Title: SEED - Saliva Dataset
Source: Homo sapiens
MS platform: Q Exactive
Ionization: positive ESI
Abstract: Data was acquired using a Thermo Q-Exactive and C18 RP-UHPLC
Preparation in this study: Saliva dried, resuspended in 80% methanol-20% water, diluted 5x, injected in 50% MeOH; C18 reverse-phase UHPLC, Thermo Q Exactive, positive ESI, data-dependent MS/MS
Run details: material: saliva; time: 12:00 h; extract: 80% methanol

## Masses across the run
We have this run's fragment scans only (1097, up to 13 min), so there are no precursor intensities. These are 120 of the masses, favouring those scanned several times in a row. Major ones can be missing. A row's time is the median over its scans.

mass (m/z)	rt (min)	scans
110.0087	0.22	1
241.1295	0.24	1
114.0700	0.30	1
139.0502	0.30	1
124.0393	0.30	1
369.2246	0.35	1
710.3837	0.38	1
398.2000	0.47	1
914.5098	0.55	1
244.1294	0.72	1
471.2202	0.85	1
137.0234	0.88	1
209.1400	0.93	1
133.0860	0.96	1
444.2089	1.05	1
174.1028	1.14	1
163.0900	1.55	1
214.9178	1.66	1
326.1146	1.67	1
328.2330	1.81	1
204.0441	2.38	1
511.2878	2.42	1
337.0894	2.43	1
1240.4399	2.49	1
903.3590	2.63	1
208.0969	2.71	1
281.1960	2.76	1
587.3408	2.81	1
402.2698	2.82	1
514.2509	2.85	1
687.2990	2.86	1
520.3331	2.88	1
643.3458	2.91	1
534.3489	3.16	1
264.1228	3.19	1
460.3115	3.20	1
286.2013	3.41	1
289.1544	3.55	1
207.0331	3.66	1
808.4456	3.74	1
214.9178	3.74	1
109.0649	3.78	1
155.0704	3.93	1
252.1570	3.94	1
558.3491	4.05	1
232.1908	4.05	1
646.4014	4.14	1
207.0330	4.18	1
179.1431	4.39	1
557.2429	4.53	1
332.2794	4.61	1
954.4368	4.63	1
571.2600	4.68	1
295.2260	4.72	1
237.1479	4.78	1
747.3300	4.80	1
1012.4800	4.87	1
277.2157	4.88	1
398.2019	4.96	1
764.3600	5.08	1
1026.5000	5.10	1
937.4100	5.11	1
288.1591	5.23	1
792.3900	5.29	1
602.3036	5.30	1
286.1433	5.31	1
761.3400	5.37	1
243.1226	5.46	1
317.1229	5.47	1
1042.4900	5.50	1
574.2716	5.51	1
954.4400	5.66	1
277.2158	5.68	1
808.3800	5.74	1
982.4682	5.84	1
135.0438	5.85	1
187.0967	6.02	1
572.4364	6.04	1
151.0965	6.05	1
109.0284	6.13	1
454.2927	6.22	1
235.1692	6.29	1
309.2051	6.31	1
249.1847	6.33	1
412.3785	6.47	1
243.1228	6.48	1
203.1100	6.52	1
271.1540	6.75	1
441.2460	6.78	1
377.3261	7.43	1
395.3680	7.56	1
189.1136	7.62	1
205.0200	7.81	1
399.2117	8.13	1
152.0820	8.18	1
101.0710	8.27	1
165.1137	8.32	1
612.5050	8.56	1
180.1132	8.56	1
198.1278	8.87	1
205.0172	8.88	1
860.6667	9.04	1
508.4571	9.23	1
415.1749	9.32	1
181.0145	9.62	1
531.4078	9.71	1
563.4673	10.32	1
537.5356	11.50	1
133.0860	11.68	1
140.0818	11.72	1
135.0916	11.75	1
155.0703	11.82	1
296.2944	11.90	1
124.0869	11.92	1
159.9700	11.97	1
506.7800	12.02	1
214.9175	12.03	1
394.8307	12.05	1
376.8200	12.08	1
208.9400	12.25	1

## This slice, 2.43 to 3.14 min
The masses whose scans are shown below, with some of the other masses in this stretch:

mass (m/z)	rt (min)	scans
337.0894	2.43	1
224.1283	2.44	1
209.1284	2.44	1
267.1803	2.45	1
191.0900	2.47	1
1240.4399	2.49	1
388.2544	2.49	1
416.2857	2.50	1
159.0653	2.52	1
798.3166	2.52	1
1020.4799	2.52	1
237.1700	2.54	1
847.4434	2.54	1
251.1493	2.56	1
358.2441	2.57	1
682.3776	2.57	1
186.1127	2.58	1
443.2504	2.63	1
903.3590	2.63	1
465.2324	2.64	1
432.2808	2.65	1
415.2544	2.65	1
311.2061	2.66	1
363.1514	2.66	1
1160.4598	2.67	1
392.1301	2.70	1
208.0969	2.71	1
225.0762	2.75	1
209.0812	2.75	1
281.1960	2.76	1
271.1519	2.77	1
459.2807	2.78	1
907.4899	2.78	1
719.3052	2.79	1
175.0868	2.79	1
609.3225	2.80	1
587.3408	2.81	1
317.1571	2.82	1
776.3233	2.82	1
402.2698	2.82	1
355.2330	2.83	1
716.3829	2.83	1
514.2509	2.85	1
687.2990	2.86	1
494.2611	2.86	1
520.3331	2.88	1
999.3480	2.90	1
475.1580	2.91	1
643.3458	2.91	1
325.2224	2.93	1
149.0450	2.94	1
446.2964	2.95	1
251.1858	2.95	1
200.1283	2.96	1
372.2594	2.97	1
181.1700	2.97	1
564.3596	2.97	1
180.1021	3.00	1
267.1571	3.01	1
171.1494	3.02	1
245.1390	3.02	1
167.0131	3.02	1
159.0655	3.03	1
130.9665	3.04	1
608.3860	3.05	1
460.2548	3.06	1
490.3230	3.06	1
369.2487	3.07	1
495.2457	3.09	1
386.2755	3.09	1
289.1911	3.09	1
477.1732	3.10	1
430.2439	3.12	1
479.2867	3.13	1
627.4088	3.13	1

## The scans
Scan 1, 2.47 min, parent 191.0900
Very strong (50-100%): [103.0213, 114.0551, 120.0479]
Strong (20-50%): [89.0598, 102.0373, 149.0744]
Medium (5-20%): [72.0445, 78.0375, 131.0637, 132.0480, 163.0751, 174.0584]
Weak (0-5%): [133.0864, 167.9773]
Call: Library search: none. No confident formula. By mass alone: 114.0551 C5H8NO2+, 89.0598 C4H9O2+, 72.0445 C3H6NO+.

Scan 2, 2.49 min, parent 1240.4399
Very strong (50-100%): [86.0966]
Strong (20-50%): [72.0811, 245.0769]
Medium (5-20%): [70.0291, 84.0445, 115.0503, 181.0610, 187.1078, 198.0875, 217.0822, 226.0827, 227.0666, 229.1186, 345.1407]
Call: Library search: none. No confident formula. By mass alone: 115.0503 C4H7N2O2+, 86.0966 C5H12N+, 84.0445 C4H6NO+, 72.0811 C4H10N+, 70.0291 C3H4NO+.

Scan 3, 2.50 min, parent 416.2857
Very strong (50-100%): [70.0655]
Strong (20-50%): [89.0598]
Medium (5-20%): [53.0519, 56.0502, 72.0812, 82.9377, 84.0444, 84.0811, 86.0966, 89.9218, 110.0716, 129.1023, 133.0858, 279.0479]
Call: Tentative composition C18H42NO9+. Confidence 0.82. Likely class: Organooxygen compounds. A better scan would help confirm this.
Peak formulas, by exact mass:
- 89.0598 C4H9O2+
- 133.0858 C6H13O3+

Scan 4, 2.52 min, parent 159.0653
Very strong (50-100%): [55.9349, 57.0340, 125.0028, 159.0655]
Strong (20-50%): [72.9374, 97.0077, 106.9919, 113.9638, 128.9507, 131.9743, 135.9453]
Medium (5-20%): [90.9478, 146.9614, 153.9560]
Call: Tentative composition C7H11O4+. A better scan would help confirm this. Some main peaks are unassigned, so the spectrum may be mixed.

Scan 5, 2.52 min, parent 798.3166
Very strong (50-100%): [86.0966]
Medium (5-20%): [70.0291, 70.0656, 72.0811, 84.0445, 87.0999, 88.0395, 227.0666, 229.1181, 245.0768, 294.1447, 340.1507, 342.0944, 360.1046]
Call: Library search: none. No confident formula. By mass alone: 88.0395 C3H6NO2+, 86.0966 C5H12N+, 84.0445 C4H6NO+, 72.0811 C4H10N+, 70.0656 C4H8N+, 70.0291 C3H4NO+.

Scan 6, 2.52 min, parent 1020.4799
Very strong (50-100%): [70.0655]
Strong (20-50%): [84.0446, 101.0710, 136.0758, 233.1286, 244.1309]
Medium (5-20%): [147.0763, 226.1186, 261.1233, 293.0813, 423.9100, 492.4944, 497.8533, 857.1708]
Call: Tentative composition C48H66N11O14+. Confidence 0.56.
Peak formulas, by exact mass:
- 70.0655 C4H8N+
- 84.0446 C4H6NO+
- 101.0710 C4H9N2O+
- 136.0758 C8H10NO+
- 147.0763 C5H11N2O3+
- 226.1186 C10H16N3O3+
- 233.1286 C13H17N2O2+
- 244.1309 C11H14N7+
- 261.1233 C14H17N2O3+

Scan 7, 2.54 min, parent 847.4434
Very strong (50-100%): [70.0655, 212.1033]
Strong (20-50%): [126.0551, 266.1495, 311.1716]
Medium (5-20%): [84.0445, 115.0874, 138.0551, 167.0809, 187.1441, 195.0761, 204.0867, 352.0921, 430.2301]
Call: Likely formula C36H62N8O15 ([M+H]+, ion C36H63N8O15+). Confidence 0.70.
Peak formulas, by exact mass:
- 70.0655 C4H8N+
- 84.0445 C4H6NO+
- 115.0874 C5H11N2O+
- 126.0551 C6H8NO2+
- 138.0551 C7H8NO2+
- 167.0809 C8H11N2O2+
- 187.1441 C9H19N2O2+
- 195.0761 C9H11N2O3+
- 204.0867 C8H14NO5+
- 212.1033 C9H14N3O3+
- 266.1495 C13H20N3O3+
- 311.1716 C14H23N4O4+

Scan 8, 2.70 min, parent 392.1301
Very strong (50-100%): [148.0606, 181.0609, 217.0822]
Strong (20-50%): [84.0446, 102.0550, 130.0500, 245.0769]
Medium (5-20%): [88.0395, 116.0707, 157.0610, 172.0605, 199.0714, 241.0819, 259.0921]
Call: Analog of spaglumic acid (CC(O)=NC(CC(=O)O)C(O)=NC(CCC(=O)O)C(=O)O); mass difference +87.0320, +C3H5NO2. That gives C14H21N3O10 ([M+H]+). The scaffold is a hypothesis.
Peak formulas, by exact mass:
- 84.0446 C4H6NO+
- 88.0395 C3H6NO2+
- 102.0550 C4H8NO2+
- 130.0500 C5H8NO3+
- 148.0606 C5H10NO4+
- 157.0610 C6H9N2O3+
- 199.0714 C8H11N2O4+ (loss of C6H11NO6)
- 217.0822 C8H13N2O5+ (loss of C6H9NO5)
- 241.0819 C10H13N2O5+ (loss of C4H9NO5)
- 245.0769 C9H13N2O6+ (loss of C5H9NO4)

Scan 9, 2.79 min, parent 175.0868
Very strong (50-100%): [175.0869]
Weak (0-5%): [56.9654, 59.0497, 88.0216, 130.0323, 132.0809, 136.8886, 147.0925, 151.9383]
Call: Likely formula C10H10N2O ([M+H]+, ion C10H11N2O+). Confidence 0.74.
Ranked candidates for C10H10N2O [M+H]+:
- 0.20 5-amino-1H-isoquinoline-2-carbaldehyde, Nc1cccc2c1C=CN(C=O)C2
- 0.05 5,7-dimethyl-8H-1,6-naphthyridin-2-one, CC1=NC(C)=C2C=CC(=O)N=C2C1
- 0.05 3-oxo-5,6,7,8-tetrahydro-2H-quinoline-4-carbonitrile, N#CC1=C2CCCCC2=NCC1=O
- 0.70 none of these
Peak formulas, by exact mass:
- 59.0497 C3H7O+ (loss of C7H4N2)
- 132.0809 C9H10N+ (loss of HNCO)
- 147.0925 C9H11N2+ (loss of CO)
- 175.0869 C10H11N2O+ (precursor)

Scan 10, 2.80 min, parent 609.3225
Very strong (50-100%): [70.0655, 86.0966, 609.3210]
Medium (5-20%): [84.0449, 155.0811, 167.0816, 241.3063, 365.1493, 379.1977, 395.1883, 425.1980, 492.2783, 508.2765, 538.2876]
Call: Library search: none. No confident formula. By mass alone: 167.0816 C8H11N2O2+, 86.0966 C5H12N+, 84.0449 C4H6NO+, 70.0655 C4H8N+.

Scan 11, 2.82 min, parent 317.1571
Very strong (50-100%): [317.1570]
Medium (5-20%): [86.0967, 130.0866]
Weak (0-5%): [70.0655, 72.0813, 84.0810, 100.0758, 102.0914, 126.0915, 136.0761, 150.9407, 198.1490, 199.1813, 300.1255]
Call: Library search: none. No confident formula. By mass alone: 136.0761 C8H10NO+, 130.0866 C6H12NO2+, 126.0915 C7H12NO+, 102.0914 C5H12NO+, 100.0758 C5H10NO+, 86.0967 C5H12N+, 84.0810 C5H10N+, 72.0813 C4H10N+, 70.0655 C4H8N+.

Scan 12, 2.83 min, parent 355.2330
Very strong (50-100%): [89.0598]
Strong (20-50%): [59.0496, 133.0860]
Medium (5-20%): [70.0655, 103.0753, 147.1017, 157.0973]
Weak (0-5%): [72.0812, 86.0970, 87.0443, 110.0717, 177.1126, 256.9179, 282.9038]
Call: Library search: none. No confident formula. By mass alone: 157.0973 C7H13N2O2+, 147.1017 C7H15O3+, 133.0860 C6H13O3+, 103.0753 C5H11O2+, 89.0598 C4H9O2+, 70.0655 C4H8N+, 59.0496 C3H7O+.

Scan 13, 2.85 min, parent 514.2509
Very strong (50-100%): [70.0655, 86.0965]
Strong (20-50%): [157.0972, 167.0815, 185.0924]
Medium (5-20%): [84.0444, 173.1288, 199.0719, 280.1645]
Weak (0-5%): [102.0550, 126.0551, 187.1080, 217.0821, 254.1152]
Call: Likely formula C22H35N5O9 ([M+H]+, ion C22H36N5O9+). Confidence 0.98. Likely class: Carboxylic acids and derivatives.
Peak formulas, by exact mass:
- 70.0655 C4H8N+
- 84.0444 C4H6NO+
- 86.0965 C5H12N+
- 102.0550 C4H8NO2+
- 126.0551 C6H8NO2+
- 157.0972 C7H13N2O2+
- 167.0815 C8H11N2O2+
- 173.1288 C8H17N2O2+
- 185.0924 C8H13N2O3+
- 187.1080 C8H15N2O3+
- 199.0719 C8H11N2O4+

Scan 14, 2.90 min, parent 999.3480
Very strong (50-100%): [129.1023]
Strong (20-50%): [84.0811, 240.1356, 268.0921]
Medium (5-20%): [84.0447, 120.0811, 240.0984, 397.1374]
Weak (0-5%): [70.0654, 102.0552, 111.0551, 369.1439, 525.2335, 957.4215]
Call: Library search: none. No confident formula. By mass alone: 129.1023 C6H13N2O+, 120.0811 C8H10N+, 84.0811 C5H10N+, 84.0447 C4H6NO+.

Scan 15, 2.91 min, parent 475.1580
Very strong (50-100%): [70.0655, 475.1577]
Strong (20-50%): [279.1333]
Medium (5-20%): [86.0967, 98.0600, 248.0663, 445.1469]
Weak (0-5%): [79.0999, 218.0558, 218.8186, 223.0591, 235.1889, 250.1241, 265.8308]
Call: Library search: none. No confident formula. Neutral losses: CH2O to 445.1469. By mass alone: 98.0600 C5H8NO+, 86.0967 C5H12N+, 70.0655 C4H8N+.

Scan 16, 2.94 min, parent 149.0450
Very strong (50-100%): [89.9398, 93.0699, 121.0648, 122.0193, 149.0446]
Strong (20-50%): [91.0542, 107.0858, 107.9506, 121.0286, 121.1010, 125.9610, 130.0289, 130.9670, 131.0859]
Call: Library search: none. No confident formula.

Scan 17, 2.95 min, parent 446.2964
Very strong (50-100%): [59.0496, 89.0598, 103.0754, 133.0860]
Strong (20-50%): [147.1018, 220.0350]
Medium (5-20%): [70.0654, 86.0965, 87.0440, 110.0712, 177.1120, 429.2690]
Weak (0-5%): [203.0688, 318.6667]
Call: [M+NH4]+ of C19H40O10, probably nonaethylene glycol monomethyl ether, COCCOCCOCCOCCOCCOCCOCCOCCOCCO. Confidence 0.73. Likely class: Organooxygen compounds.
Ranked candidates for C19H40O10 [M+NH4]+:
- 0.73 nonaethylene glycol monomethyl ether, COCCOCCOCCOCCOCCOCCOCCOCCOCCO
- 0.27 none of these
Peak formulas, by exact mass:
- 59.0496 C3H7O+
- 87.0440 C4H7O2+
- 89.0598 C4H9O2+
- 103.0754 C5H11O2+
- 133.0860 C6H13O3+
- 147.1018 C7H15O3+
- 177.1120 C8H17O4+
- 429.2690 C19H41O10+ (loss of NH3)

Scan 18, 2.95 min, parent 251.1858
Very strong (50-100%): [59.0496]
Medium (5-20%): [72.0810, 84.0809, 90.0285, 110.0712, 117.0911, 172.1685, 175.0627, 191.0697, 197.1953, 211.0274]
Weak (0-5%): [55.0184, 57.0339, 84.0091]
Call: Likely formula C12H26O5 ([M+H]+, ion C12H27O5+). Confidence 0.91. Likely class: Organooxygen compounds. A better scan would help confirm this.
Ranked candidates for C12H26O5 [M+H]+:
- 0.47 Tetrapropylene glycol, CC(O)COC(C)COC(C)COC(C)CO
- 0.05 CC(O)COC(C)COCC(C)OCC(C)O
- 0.05 1-[2-[2-(2-hydroxypropoxy)propoxy]propoxy]propan-2-ol, CC(O)COCC(C)OCC(C)OCC(C)O
- 0.04 CC(O)COCC(C)OC(C)COCC(C)O
- 0.39 none of these
Peak formulas, by exact mass:
- 55.0184 C3H3O+
- 57.0339 C3H5O+
- 59.0496 C3H7O+ (loss of C9H20O4)
- 117.0911 C6H13O2+ (loss of C6H14O3)

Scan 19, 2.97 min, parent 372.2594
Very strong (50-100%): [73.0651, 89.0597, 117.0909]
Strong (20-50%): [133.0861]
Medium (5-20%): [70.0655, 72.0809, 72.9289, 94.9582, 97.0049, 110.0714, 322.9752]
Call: [M+NH4]+ of C16H34O8; best candidate, uncertain: CCOCCOCCOCCOCCOCCOCCOCCO. Confidence 0.70. Likely class: Organooxygen compounds.
Ranked candidates for C16H34O8 [M+NH4]+:
- 0.70 CCOCCOCCOCCOCCOCCOCCOCCO
- 0.30 none of these
Peak formulas, by exact mass:
- 73.0651 C4H9O+
- 89.0597 C4H9O2+
- 117.0909 C6H13O2+
- 133.0861 C6H13O3+

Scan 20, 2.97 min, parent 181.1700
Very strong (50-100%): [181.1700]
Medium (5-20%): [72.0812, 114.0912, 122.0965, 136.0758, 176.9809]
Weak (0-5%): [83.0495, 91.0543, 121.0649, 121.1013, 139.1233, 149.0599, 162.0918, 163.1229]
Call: Likely formula C11H20N2 ([M+H]+, ion C11H21N2+).

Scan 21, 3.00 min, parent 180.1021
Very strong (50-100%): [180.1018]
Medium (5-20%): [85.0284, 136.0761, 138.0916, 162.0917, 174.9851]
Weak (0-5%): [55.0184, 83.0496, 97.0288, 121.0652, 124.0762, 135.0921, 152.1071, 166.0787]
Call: The ion is C10H14NO2+. May be an in-source fragment. Confidence 1.00.
Peak formulas, by exact mass:
- 55.0184 C3H3O+ (loss of C7H11NO)
- 83.0496 C5H7O+ (loss of C5H7NO)
- 85.0284 C4H5O2+ (loss of C6H9N)
- 97.0288 C5H5O2+ (loss of C5H9N)
- 121.0652 C8H9O+ (loss of C2H5NO)
- 124.0762 C7H10NO+ (loss of C3H4O)
- 136.0761 C8H10NO+ (loss of C2H4O)
- 138.0916 C8H12NO+ (loss of C2H2O)
- 152.1071 C9H14NO+ (loss of CO)
- 162.0917 C10H12NO+ (loss of H2O)
- 180.1018 C10H14NO2+ (precursor)

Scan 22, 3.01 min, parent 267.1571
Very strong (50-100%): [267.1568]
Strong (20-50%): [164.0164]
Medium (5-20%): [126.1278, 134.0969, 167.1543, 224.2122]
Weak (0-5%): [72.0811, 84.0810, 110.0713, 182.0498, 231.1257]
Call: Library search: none. No confident formula. By mass alone: 134.0969 C9H12N+, 126.1278 C8H16N+, 110.0713 C5H8N3+, 84.0810 C5H10N+, 72.0811 C4H10N+.

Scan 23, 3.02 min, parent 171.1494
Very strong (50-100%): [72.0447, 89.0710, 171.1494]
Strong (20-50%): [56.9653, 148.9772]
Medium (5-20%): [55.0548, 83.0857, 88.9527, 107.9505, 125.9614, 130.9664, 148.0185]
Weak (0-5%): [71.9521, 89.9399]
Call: [M+H]+ of C9H18N2O; best candidate, uncertain: 3-Cyclohexyl-1,1-dimethylurea, CN(C)C(=O)NC1CCCCC1. Confidence 0.58.
Ranked candidates for C9H18N2O [M+H]+:
- 0.58 3-Cyclohexyl-1,1-dimethylurea, CN(C)C(=O)NC1CCCCC1
- 0.42 none of these
Peak formulas, by exact mass:
- 55.0548 C4H7+ (loss of C5H12N2O)
- 72.0447 C3H6NO+ (loss of C6H13N)
- 83.0857 C6H11+ (loss of C3H8N2O)
- 89.0710 C3H9N2O+ (loss of C6H10)
- 171.1494 C9H19N2O+ (precursor)

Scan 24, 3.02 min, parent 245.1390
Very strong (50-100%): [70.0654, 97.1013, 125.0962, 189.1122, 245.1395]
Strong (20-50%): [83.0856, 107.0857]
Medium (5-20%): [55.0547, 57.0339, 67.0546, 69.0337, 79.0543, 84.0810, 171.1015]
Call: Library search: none. No confident formula. Neutral losses: C6H10O5 to 83.0856. By mass alone: 171.1015 C9H15O3+, 125.0962 C8H13O+, 107.0857 C8H11+, 97.1013 C7H13+, 84.0810 C5H10N+, 83.0856 C6H11+, 79.0543 C6H7+, 70.0654 C4H8N+, 69.0337 C4H5O+, 67.0546 C5H7+, 57.0339 C3H5O+, 55.0547 C4H7+.

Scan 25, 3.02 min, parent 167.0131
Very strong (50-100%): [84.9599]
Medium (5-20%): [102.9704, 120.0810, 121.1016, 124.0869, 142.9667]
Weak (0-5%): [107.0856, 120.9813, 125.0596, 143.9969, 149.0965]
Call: Probably not a sample metabolite as such: calcium adduct ion, CaC5H7N2O2+. Confidence 0.86.

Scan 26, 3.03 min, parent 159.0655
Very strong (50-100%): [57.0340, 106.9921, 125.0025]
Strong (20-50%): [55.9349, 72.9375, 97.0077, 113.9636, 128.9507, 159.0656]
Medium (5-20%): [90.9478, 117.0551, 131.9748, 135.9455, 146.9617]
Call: Tentative composition C7H11O4+. A better scan would help confirm this. Some main peaks are unassigned, so the spectrum may be mixed.

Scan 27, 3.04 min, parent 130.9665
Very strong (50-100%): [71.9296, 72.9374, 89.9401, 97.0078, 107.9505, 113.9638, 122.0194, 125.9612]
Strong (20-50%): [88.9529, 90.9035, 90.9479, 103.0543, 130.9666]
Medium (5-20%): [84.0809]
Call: Probably not a sample metabolite as such: iron adduct ion, FeC2H5NO2+. Confidence 0.97.

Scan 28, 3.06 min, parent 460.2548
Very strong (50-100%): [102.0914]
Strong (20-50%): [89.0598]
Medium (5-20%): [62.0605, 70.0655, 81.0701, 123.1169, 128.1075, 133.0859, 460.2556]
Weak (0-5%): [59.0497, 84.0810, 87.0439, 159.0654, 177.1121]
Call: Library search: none. Formula candidates: C22H38NO9+ 0.81. If C22H38NO9+: assigned ions: 159.0654 C7H11O4+, 133.0859 C6H13O3+, 123.1169 C9H15+, 89.0598 C4H9O2+, 81.0701 C6H9+.

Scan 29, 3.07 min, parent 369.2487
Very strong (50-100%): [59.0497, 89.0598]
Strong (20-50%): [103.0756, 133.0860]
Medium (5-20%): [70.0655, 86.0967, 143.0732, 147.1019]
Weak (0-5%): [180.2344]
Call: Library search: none. Formula candidates: C18H33N4O4+ 0.08. By mass alone: 147.1019 C7H15O3+, 133.0860 C6H13O3+, 103.0756 C5H11O2+, 89.0598 C4H9O2+, 86.0967 C5H12N+, 70.0655 C4H8N+, 59.0497 C3H7O+.

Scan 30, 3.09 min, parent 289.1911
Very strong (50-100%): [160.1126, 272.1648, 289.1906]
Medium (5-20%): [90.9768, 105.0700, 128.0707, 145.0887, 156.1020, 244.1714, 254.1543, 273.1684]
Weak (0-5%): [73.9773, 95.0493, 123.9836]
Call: The ion is C17H25N2O2+. Confidence 0.99.
Peak formulas, by exact mass:
- 95.0493 C6H7O+ (loss of C11H18N2O)
- 105.0700 C8H9+ (loss of C9H16N2O2)
- 128.0707 C6H10NO2+ (loss of C11H15N)
- 156.1020 C8H14NO2+ (loss of C9H11N)
- 160.1126 C11H14N+ (loss of C6H11NO2)
- 254.1543 C17H20NO+ (loss of H2O + NH3)
- 272.1648 C17H22NO2+ (loss of NH3)
- 289.1906 C17H25N2O2+ (precursor)

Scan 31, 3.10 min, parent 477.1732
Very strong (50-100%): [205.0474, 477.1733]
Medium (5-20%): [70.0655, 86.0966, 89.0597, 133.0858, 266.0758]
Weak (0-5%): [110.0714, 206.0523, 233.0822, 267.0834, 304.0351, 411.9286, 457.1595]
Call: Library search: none. No confident formula. By mass alone: 133.0858 C6H13O3+, 89.0597 C4H9O2+, 86.0966 C5H12N+, 70.0655 C4H8N+.

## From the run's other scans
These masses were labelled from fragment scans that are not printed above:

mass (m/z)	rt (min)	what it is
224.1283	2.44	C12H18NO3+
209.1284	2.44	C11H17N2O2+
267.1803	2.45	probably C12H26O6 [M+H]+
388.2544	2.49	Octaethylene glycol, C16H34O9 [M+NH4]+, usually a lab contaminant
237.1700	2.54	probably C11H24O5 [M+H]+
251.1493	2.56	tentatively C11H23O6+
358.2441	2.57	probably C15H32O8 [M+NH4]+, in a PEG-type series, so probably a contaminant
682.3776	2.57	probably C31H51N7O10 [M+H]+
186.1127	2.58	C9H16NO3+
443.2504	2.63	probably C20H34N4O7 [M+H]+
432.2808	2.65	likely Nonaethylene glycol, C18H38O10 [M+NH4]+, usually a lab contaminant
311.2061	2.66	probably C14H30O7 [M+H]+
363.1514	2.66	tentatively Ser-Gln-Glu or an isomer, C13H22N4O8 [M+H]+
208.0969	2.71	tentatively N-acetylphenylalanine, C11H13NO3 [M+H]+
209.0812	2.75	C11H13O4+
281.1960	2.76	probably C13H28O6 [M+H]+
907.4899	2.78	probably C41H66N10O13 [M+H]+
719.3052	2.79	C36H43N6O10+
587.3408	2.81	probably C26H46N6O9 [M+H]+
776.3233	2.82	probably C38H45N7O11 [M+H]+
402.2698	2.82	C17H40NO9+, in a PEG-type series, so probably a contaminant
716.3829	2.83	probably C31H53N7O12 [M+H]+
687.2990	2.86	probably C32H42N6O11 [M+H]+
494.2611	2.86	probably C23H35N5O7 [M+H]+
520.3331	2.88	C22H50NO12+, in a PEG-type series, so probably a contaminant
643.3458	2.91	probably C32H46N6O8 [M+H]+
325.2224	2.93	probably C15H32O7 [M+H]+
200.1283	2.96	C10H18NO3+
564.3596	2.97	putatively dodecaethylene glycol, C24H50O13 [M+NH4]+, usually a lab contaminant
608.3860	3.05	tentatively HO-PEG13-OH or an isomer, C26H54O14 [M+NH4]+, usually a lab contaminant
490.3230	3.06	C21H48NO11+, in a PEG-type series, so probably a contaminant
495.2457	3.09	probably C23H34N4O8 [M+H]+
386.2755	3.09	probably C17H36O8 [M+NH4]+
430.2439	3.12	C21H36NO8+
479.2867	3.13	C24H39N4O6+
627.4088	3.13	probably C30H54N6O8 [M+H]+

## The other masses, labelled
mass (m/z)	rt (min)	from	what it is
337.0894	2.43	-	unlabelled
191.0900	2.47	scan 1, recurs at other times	unlabelled (perhaps background, or a peak's tail)
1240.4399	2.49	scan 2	unlabelled
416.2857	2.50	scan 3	tentatively C18H42NO9+
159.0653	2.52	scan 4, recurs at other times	tentatively C7H11O4+ (the spectrum may be mixed) (perhaps background, or a peak's tail)
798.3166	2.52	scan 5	unlabelled
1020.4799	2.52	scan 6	tentatively C48H66N11O14+
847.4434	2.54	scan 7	probably C36H62N8O15 [M+H]+
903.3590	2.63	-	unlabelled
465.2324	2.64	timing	probably [M+Na]+ of the molecule that gives 443.2504 (C20H34N4O7)
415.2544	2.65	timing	probably [M+H]+ of the molecule that gives 432.2808 (likely Nonaethylene glycol), usually a lab contaminant
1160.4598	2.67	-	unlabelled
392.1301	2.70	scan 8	probably C14H21N3O10 [M+H]+
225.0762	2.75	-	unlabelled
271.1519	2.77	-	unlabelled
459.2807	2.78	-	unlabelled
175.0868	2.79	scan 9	probably C10H10N2O [M+H]+
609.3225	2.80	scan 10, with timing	probably [M+Na]+ of the molecule that gives 587.3408 (C26H46N6O9)
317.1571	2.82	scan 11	unlabelled
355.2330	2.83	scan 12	unlabelled
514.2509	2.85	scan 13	probably C22H35N5O9 [M+H]+
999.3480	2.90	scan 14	unlabelled
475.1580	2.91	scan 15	unlabelled
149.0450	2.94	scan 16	unlabelled
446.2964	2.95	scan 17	likely nonaethylene glycol monomethyl ether, C19H40O10 [M+NH4]+, usually a lab contaminant
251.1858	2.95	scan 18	probably C12H26O5 [M+H]+
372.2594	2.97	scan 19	tentatively CCOCCOCCOCCOCCOCCOCCOCCO, C16H34O8 [M+NH4]+, usually a lab contaminant
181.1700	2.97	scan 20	probably C11H20N2 [M+H]+
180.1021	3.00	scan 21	C10H14NO2+
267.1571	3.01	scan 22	unlabelled
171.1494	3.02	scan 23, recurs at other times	tentatively 3-Cyclohexyl-1,1-dimethylurea, C9H18N2O [M+H]+ (perhaps background, or a peak's tail)
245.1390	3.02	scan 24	unlabelled
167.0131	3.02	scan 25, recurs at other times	probably a calcium adduct ion (perhaps background, or a peak's tail)
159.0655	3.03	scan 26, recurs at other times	tentatively C7H11O4+ (the spectrum may be mixed) (perhaps background, or a peak's tail)
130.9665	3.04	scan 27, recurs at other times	probably an iron adduct ion (perhaps background, or a peak's tail)
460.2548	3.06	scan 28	unlabelled
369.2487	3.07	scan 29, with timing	probably [M+H]+ of the molecule that gives 386.2755 (C17H36O8)
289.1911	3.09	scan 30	C17H25N2O2+
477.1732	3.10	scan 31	unlabelled

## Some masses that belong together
- At 2.63 min, 2 masses probably come from one molecule, C20H34N4O7: 443.2504 [M+H]+ and 465.2324 [M+Na]+.
- At 2.65 min, 2 masses probably come from one molecule, likely Nonaethylene glycol (C18H38O10), usually a lab contaminant: 432.2808 [M+NH4]+ and 415.2544 [M+H]+.
- At 2.81 min, 2 masses probably come from one molecule, C26H46N6O9: 587.3408 [M+H]+ and 609.3225 [M+Na]+.
- At 3.09 min, 2 masses probably come from one molecule, C17H36O8: 386.2755 [M+NH4]+ and 369.2487 [M+H]+.